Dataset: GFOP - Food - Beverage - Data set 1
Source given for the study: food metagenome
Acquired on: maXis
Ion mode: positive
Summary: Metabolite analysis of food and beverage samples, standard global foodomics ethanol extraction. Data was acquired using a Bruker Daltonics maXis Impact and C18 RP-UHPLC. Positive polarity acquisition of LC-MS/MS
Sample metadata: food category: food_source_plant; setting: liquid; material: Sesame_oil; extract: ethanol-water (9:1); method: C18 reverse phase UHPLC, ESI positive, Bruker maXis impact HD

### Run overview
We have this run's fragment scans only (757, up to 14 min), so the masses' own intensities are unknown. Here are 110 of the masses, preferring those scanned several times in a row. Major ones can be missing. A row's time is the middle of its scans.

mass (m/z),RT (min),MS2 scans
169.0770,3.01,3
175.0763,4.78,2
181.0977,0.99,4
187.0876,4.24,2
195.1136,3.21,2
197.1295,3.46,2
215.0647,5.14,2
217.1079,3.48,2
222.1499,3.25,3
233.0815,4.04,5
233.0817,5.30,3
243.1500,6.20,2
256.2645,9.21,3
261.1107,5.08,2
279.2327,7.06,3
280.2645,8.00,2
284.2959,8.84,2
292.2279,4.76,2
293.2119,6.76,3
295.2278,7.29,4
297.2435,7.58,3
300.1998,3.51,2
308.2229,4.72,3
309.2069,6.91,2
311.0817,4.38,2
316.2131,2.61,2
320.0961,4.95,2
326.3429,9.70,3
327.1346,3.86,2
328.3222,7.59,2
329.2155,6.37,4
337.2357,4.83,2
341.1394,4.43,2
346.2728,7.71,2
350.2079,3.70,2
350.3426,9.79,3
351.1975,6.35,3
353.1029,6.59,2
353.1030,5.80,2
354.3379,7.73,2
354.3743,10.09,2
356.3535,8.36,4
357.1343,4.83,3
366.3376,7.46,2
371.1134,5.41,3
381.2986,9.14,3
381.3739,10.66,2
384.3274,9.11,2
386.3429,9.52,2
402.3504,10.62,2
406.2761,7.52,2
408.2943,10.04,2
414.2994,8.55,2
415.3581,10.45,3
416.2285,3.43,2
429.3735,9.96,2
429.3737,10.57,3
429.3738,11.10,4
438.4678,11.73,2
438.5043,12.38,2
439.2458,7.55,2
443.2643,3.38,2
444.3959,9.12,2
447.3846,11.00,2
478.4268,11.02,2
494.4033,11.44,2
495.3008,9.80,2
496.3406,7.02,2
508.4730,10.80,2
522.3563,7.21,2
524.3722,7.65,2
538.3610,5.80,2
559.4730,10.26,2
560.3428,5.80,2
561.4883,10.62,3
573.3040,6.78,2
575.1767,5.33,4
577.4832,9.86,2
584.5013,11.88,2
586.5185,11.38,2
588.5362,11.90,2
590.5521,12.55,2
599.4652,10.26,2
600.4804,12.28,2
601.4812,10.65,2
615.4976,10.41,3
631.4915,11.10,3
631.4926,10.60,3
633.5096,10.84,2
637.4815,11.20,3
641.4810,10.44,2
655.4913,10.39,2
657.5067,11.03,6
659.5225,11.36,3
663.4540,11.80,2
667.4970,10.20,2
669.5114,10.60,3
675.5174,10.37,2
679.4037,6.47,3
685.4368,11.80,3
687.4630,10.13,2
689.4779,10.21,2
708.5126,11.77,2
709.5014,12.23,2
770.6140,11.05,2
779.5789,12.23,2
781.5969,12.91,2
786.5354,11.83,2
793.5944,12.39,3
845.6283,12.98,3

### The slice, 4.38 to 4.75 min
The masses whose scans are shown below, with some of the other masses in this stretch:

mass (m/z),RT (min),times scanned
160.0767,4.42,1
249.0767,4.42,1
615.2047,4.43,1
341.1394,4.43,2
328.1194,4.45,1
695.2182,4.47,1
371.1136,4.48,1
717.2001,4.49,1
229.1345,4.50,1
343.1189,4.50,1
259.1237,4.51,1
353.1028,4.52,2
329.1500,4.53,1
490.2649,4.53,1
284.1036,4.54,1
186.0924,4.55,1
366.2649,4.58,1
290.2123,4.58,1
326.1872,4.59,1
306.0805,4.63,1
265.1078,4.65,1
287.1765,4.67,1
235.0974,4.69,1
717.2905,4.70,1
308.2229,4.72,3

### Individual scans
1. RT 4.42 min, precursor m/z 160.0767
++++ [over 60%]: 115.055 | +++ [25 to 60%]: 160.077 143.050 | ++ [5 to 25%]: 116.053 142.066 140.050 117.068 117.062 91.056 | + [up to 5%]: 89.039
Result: Ion C10H10NO+, likely [M+H]+ of C10H9NO; structure open.
Peaks:
- 160.077: C10H10NO+ precursor
- 143.050: C10H7O+ (loss of NH3)
- 142.066: C10H8N+ (loss of H2O)
- 115.055: C9H7+ (loss of CH3NO)
- 91.056: C7H7+ (loss of C3H3NO)
- 89.039: C7H5+ (loss of C3H5NO)

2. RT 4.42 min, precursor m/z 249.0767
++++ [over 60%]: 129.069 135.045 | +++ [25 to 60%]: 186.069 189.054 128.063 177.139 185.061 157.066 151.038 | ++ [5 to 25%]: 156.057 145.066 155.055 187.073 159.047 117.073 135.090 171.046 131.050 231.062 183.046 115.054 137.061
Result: Ion C13H13O5+, likely [M+H]+ of C13H12O5; structure open.

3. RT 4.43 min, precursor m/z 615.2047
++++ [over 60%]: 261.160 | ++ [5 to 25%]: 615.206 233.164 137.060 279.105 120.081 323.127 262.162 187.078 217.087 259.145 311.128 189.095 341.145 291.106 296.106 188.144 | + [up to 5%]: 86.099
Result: Low-mass fragments fit 120.081 C8H10N+. Ranked ion formulas (unconfirmed): C26H35N2O15+, score 0.09.

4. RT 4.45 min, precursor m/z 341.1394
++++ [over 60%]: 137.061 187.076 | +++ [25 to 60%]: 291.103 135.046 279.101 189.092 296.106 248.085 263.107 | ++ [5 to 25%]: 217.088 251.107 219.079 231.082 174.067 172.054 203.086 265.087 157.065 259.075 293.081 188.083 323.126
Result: Ion formula C20H21O5+; adduct and structure open.
Peaks:
- 296.106: C18H16O4+•
- 293.081: C18H13O4+
- 291.103: C19H15O3+
- 265.087: C17H13O3+ (loss of C3H8O2)
- 263.107: C18H15O2+ (loss of C2H6O3)
- 248.085: C17H12O2+•
- 231.082: C17H11O+
- 217.088: C13H13O3+
- 189.092: C12H13O2+
- 188.083: C12H12O2+•
- 187.076: C12H11O2+
- 172.054: C11H8O2+•
- 137.061: C8H9O2+
- 135.046: C8H7O2+

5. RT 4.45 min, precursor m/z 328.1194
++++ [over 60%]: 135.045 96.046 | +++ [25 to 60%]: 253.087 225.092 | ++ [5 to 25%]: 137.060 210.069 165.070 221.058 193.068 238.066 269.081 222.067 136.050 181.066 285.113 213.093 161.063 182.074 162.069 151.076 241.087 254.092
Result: Ion formula probably C18H18NO5+.
Peaks:
- 285.113: C17H17O4+ (loss of HNCO)
- 269.081: C16H13O4+ (loss of C2H5NO)
- 253.087: C16H13O3+ (loss of C2H5NO2)
- 241.087: C15H13O3+ (loss of C3H5NO2)
- 225.092: C15H13O2+
- 213.093: C14H13O2+
- 210.069: C14H10O2+•
- 182.074: C13H10O+•
- 181.066: C13H9O+
- 151.076: C9H11O2+
- 137.060: C8H9O2+
- 135.045: C8H7O2+
- 96.046: C5H6NO+
Possible structures (probability):
- N-[1,3-bis(1,3-benzodioxol-5-yl)propan-2-yl]formamide, OC=NC(Cc1ccc2c(c1)OCO2)Cc1ccc2c(c1)OCO2 as [M+H]+: 6%
- CCOc1ccc2c(c1)OC(=Cc1ccc3c(c1)OCO3)C2=O as [M+NH4]+: 4%
- something else: 90%

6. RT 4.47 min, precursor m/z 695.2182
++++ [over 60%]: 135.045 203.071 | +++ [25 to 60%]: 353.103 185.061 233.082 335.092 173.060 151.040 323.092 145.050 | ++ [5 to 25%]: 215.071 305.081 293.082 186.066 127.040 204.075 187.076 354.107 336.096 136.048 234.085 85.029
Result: Ion C32H39O17+, likely [M+H]+ of C32H38O17; structure open. Class: Lignan glycosides.
Peaks:
- 353.103: C20H17O6+
- 335.092: C20H15O5+
- 323.092: C19H15O5+
- 305.081: C19H13O4+
- 293.082: C18H13O4+
- 233.082: C13H13O4+
- 215.071: C13H11O3+
- 203.071: C12H11O3+
- 187.076: C12H11O2+
- 185.061: C12H9O2+
- 173.060: C11H9O2+
- 151.040: C8H7O3+
- 145.050: C6H9O4+
- 135.045: C8H7O2+
- 127.040: C6H7O3+
- 85.029: C4H5O2+
Possible structures for C32H38O17 [M+H]+ (probability):
- Neocuscutoside C, OCC1OC(OCC2OC(Oc3cc4c(cc3C3OCC5C(c6ccc7c(c6)OCO7)OCC35)OCO4)C(O)C(O)C2O)C(O)C(O)C1O: 20%
- Sesaminol glucosyl-(1->2)-glucoside, OCC1OC(OC2C(Oc3cc4c(cc3C3OCC5C(c6ccc7c(c6)OCO7)OCC35)OCO4)OC(CO)C(O)C2O)C(O)C(O)C1O: 16%
- OCC1OC(OC2C(CO)OC(Oc3cc4c(cc3C3OCC5C(c6ccc7c(c6)OCO7)OCC35)OCO4)C(O)C2O)C(O)C(O)C1O: 7%
- OCC1OC(OC2C(O)C(CO)OC(Oc3cc4c(cc3C3OCC5C(c6ccc7c(c6)OCO7)OCC35)OCO4)C2O)C(O)C(O)C1O: 4%
- something else: 53%

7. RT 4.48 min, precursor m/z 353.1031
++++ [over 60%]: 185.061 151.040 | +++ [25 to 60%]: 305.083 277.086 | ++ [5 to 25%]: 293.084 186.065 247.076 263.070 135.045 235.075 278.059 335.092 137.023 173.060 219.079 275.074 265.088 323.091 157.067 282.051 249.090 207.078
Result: Ion formula C20H17O6+; adduct and structure open.
Peaks:
- 335.092: C20H15O5+ (loss of H2O)
- 305.083: C19H13O4+ (loss of CH4O2)
- 293.084: C18H13O4+ (loss of C2H4O2)
- 278.059: C17H10O4+•
- 275.074: C18H11O3+ (loss of C2H6O3)
- 265.088: C17H13O3+ (loss of C3H4O3)
- 247.076: C17H11O2+
- 235.075: C16H11O2+
- 185.061: C12H9O2+
- 157.067: C11H9O+
- 151.040: C8H7O3+
- 135.045: C8H7O2+

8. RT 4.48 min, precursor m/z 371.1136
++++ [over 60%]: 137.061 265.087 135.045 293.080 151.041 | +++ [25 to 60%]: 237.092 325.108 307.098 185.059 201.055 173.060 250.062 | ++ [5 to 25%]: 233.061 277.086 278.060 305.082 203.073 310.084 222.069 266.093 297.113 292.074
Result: Ion C20H19O7+, likely [M+H]+ of C20H18O7; structure open.
Peaks:
- 325.108: C19H17O5+ (loss of CH2O2)
- 310.084: C18H14O5+•
- 307.098: C19H15O4+ (loss of CH2O2 + H2O)
- 305.082: C19H13O4+
- 297.113: C18H17O4+ (loss of C2H2O3)
- 292.074: C18H12O4+•
- 278.060: C17H10O4+•
- 265.087: C17H13O3+
- 237.092: C16H13O2+
- 233.061: C16H9O2+
- 222.069: C15H10O2+•
- 203.073: C12H11O3+
- 201.055: C12H9O3+
- 151.041: C8H7O3+
- 137.061: C8H9O2+
- 135.045: C8H7O2+
Possible structures for C20H18O7 [M+H]+ (probability):
- Styraxin, COc1cc(C2OCC3C(c4ccc5c(c4)OCO5)OC(=O)C23)ccc1O: 24%
- COc1cc(C2OC3c4cc(O)c(OC)cc4C4OC(=O)C2C43)ccc1O: 10%
- COc1ccc(CC2=C(C(O)c3ccc4c(c3)OCO4)COC2=O)cc1O: 5%
- something else: 61%

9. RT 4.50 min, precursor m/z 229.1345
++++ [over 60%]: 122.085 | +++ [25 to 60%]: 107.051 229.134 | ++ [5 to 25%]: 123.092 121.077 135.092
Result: Ion C14H17N2O+, likely [M+H]+ of C14H16N2O; structure open.
Peaks:
- 229.134: C14H17N2O+ precursor
- 135.092: C8H11N2+ (loss of C6H6O)
- 123.092: C7H11N2+
- 122.085: C7H10N2+•
- 121.077: C7H9N2+
- 107.051: C7H7O+

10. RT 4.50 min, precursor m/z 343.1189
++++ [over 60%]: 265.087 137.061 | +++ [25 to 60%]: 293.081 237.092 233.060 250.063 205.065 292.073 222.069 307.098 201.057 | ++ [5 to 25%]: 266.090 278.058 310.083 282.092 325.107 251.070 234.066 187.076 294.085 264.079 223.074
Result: Ion C19H19O6+, likely [M+H]+ of C19H18O6; structure open.
Peaks:
- 325.107: C19H17O5+ (loss of H2O)
- 307.098: C19H15O4+ (loss of 2 H2O)
- 293.081: C18H13O4+
- 292.073: C18H12O4+•
- 282.092: C17H14O4+•
- 278.058: C17H10O4+•
- 265.087: C17H13O3+ (loss of C2H6O3)
- 264.079: C17H12O3+•
- 250.063: C16H10O3+•
- 237.092: C16H13O2+
- 233.060: C16H9O2+
- 222.069: C15H10O2+•
- 201.057: C12H9O3+
- 187.076: C12H11O2+
- 137.061: C8H9O2+
Possible structures for C19H18O6 [M+H]+ (probability):
- Decarboxylated 8,5'-diferulic acid, COc1cc(C=Cc2cc(C=CC(=O)O)cc(OC)c2O)ccc1O: 14%
- COc1cc(C=Cc2cc(O)c(OC)cc2C=CC(=O)O)ccc1O: 8%
- something else: 78%

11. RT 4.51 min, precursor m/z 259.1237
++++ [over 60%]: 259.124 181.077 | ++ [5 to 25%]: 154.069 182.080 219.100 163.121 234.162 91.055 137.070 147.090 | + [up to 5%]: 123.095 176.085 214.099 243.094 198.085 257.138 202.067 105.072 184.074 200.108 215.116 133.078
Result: Ion formula probably C18H15N2+.
Peaks:
- 259.124: C18H15N2+ precursor
- 243.094: C17H11N2+ (loss of CH4)
- 202.067: C15H8N+ (loss of C3H7N)
- 181.077: C12H9N2+ (loss of C6H6)
- 91.055: C7H7+

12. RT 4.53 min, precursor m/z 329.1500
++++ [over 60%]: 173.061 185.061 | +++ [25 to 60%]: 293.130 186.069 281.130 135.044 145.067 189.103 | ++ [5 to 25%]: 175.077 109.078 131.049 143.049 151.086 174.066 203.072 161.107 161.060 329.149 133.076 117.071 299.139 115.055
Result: Ion formula probably C18H21N2O4+.
Peaks:
- 329.149: C18H21N2O4+ precursor
- 293.130: C18H17N2O2+ (loss of 2 H2O)
- 281.130: C17H17N2O2+ (loss of CH4O2)
- 203.072: C12H11O3+
- 189.103: C11H13N2O+
- 186.069: C12H10O2+•
- 185.061: C12H9O2+
- 175.077: C11H11O2+
- 173.061: C11H9O2+
- 161.060: C10H9O2+
- 145.067: C10H9O+
- 143.049: C10H7O+
- 135.044: C8H7O2+
- 131.049: C9H7O+
- 117.071: C9H9+
- 115.055: C9H7+

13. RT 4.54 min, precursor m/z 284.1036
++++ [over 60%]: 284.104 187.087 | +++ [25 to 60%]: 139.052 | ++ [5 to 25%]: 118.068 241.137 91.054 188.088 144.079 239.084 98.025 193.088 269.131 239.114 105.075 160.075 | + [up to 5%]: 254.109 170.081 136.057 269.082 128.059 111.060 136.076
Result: Ion formula probably C15H14N3O3+.
Peaks:
- 284.104: C15H14N3O3+ precursor
- 239.084: C14H11N2O2+ (loss of CH3NO)
- 187.087: C11H11N2O+ (loss of C4H3NO2)
- 139.052: C6H7N2O2+
- 136.076: C8H10NO+
- 98.025: C4H4NO2+
- 91.054: C7H7+

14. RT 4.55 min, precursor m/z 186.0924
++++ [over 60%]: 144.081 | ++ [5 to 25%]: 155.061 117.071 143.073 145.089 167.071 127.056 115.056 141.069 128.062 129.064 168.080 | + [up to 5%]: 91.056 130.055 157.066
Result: Ion formula probably C12H12NO+. This spectrum alone may not be enough to confirm it.
Peaks:
- 145.089: C10H11N+•
- 144.081: C10H10N+ (loss of C2H2O)
- 143.073: C10H9N+•
- 127.056: C10H7+ (loss of C2H5NO)
- 117.071: C9H9+ (loss of C3H3NO)
- 115.056: C9H7+ (loss of C3H5NO)

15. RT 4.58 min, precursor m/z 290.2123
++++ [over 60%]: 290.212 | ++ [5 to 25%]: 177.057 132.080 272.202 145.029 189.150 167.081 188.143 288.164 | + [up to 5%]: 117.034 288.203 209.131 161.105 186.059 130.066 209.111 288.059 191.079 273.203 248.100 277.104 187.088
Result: Ion formula probably C18H28NO2+.

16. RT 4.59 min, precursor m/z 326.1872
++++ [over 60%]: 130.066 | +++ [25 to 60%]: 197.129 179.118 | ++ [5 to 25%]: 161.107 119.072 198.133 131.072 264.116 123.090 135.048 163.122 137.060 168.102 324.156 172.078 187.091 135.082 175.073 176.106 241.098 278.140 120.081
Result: Ion C19H24N3O2+, likely [M+H]+ of C19H23N3O2; structure open.
Peaks:
- 264.116: C16H14N3O+
- 241.098: C14H13N2O2+ (loss of C5H11N)
- 197.129: C10H17N2O2+
- 179.118: C10H15N2O+
- 168.102: C9H14NO2+
- 135.082: C9H11O+
- 130.066: C9H8N+
- 120.081: C8H10N+

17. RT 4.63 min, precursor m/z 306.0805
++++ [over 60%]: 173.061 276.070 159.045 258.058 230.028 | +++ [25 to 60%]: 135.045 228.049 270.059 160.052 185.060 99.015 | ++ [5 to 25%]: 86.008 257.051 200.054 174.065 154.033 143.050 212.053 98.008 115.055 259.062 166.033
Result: Ion formula probably C15H16NO4S+.
Peaks:
- 276.070: C14H14NO3S+ (loss of CH2O)
- 270.059: C15H12NO2S+ (loss of 2 H2O)
- 257.051: C14H11NO2S+•
- 230.028: C12H8NO2S+ (loss of C3H8O2)
- 228.049: C13H10NOS+ (loss of C2H6O3)
- 212.053: C13H10NS+ (loss of C2H6O4)
- 200.054: C12H10NS+
- 173.061: C11H9O2+
- 166.033: C8H8NOS+
- 160.052: C10H8O2+•
- 159.045: C10H7O2+
- 154.033: C7H8NOS+
- 143.050: C10H7O+
- 135.045: C8H7O2+
- 115.055: C9H7+

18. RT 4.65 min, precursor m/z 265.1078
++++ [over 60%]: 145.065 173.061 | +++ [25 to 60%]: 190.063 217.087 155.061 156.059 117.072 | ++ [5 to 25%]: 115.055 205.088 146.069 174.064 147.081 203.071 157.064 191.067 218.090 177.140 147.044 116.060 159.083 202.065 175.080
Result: Ion formula C14H17O5+; adduct and structure open.
Peaks:
- 217.087: C13H13O3+ (loss of CH4O2)
- 205.088: C12H13O3+ (loss of C2H4O2)
- 203.071: C12H11O3+ (loss of C2H6O2)
- 190.063: C11H10O3+•
- 173.061: C11H9O2+ (loss of C3H8O3)
- 156.059: C11H8O+•
- 147.081: C10H11O+
- 147.044: C9H7O2+
- 145.065: C10H9O+
- 115.055: C9H7+
Possible structures (probability):
- COC(=O)C=CC=Cc1cc(OC)c(O)c(OC)c1 as [M+H]+: 6%
- COc1cc(C2OCC3C(O)OCC23)cc(OC)c1O as [M+H-H2O]+: 5%
- something else: 89%

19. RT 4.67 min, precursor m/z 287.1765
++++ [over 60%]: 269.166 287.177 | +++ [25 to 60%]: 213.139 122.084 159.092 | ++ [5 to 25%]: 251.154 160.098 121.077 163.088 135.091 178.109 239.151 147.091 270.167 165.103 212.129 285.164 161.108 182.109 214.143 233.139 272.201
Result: Precursor loses H2O to 269.166. Low-mass fragments fit 161.108 C10H13N2+, 121.077 C7H9N2+.

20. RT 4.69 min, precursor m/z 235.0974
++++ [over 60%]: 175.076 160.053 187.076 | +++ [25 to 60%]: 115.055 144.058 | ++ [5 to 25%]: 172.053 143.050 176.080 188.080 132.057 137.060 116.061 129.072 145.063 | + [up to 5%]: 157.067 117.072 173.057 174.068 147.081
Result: Ion formula C13H15O4+; adduct and structure open.
Peaks:
- 187.076: C12H11O2+ (loss of CH4O2)
- 175.076: C11H11O2+ (loss of C2H4O2)
- 172.053: C11H8O2+•
- 160.053: C10H8O2+•
- 157.067: C11H9O+ (loss of C2H6O3)
- 147.081: C10H11O+ (loss of C3H4O3)
- 144.058: C10H8O+•
- 143.050: C10H7O+ (loss of C3H8O3)
- 137.060: C8H9O2+ (loss of C5H6O2)
- 117.072: C9H9+
- 115.055: C9H7+

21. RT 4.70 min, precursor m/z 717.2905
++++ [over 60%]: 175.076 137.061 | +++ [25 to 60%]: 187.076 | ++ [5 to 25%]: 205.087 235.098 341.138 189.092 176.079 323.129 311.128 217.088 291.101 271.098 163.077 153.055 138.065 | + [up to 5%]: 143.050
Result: Ion formula C40H45O12+; adduct and structure open.
Peaks:
- 323.129: C20H19O4+
- 311.128: C19H19O4+
- 271.098: C16H15O4+
- 235.098: C13H15O4+
- 217.088: C13H13O3+
- 205.087: C12H13O3+
- 189.092: C12H13O2+
- 187.076: C12H11O2+
- 175.076: C11H11O2+
- 163.077: C10H11O2+
- 153.055: C8H9O3+
- 143.050: C10H7O+
- 137.061: C8H9O2+

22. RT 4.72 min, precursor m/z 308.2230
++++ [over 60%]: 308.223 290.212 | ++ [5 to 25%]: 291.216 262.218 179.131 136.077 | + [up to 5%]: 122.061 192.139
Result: Ion C18H30NO3+, likely [M+H]+ of C18H29NO3; structure open. Class: Pyridines and derivatives.
Peaks:
- 308.223: C18H30NO3+ precursor
- 290.212: C18H28NO2+ (loss of H2O)
- 262.218: C17H28NO+ (loss of CH2O2)
- 192.139: C12H18NO+
- 179.131: C11H17NO+•
- 136.077: C8H10NO+
- 122.061: C7H8NO+

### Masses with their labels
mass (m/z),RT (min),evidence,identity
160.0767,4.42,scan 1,probably C10H9NO [M+H]+
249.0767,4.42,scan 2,probably C13H12O5 [M+H]+
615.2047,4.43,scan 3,unassigned
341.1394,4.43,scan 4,C20H21O5+
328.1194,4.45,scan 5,tentatively C18H18NO5+
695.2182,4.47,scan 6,probably C32H38O17 [M+H]+
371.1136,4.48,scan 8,probably C20H18O7 [M+H]+
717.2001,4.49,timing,probably [M+Na]+ of the molecule that gives 695.2182 (C32H38O17)
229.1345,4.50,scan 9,probably C14H16N2O [M+H]+
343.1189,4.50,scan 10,probably C19H18O6 [M+H]+
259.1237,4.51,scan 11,tentatively C18H15N2+
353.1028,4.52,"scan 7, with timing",probably [M+H-H2O]+ of the molecule that gives 371.1136 (C20H18O7)
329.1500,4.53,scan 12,tentatively C18H21N2O4+
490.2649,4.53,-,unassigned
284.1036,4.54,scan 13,tentatively C15H14N3O3+
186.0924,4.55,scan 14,tentatively C12H12NO+
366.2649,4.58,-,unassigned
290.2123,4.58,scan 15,tentatively C18H28NO2+
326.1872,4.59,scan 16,probably C19H23N3O2 [M+H]+
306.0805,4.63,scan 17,tentatively C15H16NO4S+
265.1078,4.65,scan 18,C14H17O5+
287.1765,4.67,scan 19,unassigned
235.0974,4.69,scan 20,C13H15O4+
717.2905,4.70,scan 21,C40H45O12+
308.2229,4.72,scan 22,probably C18H29NO3 [M+H]+

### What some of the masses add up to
- At 4.47 min, 2 masses probably come from one molecule, C32H38O17: 695.2182 [M+H]+ and 717.2001 [M+Na]+.
- At 4.48 min, 2 masses probably come from one molecule, C20H18O7: 371.1136 [M+H]+ and 353.1028 [M+H-H2O]+.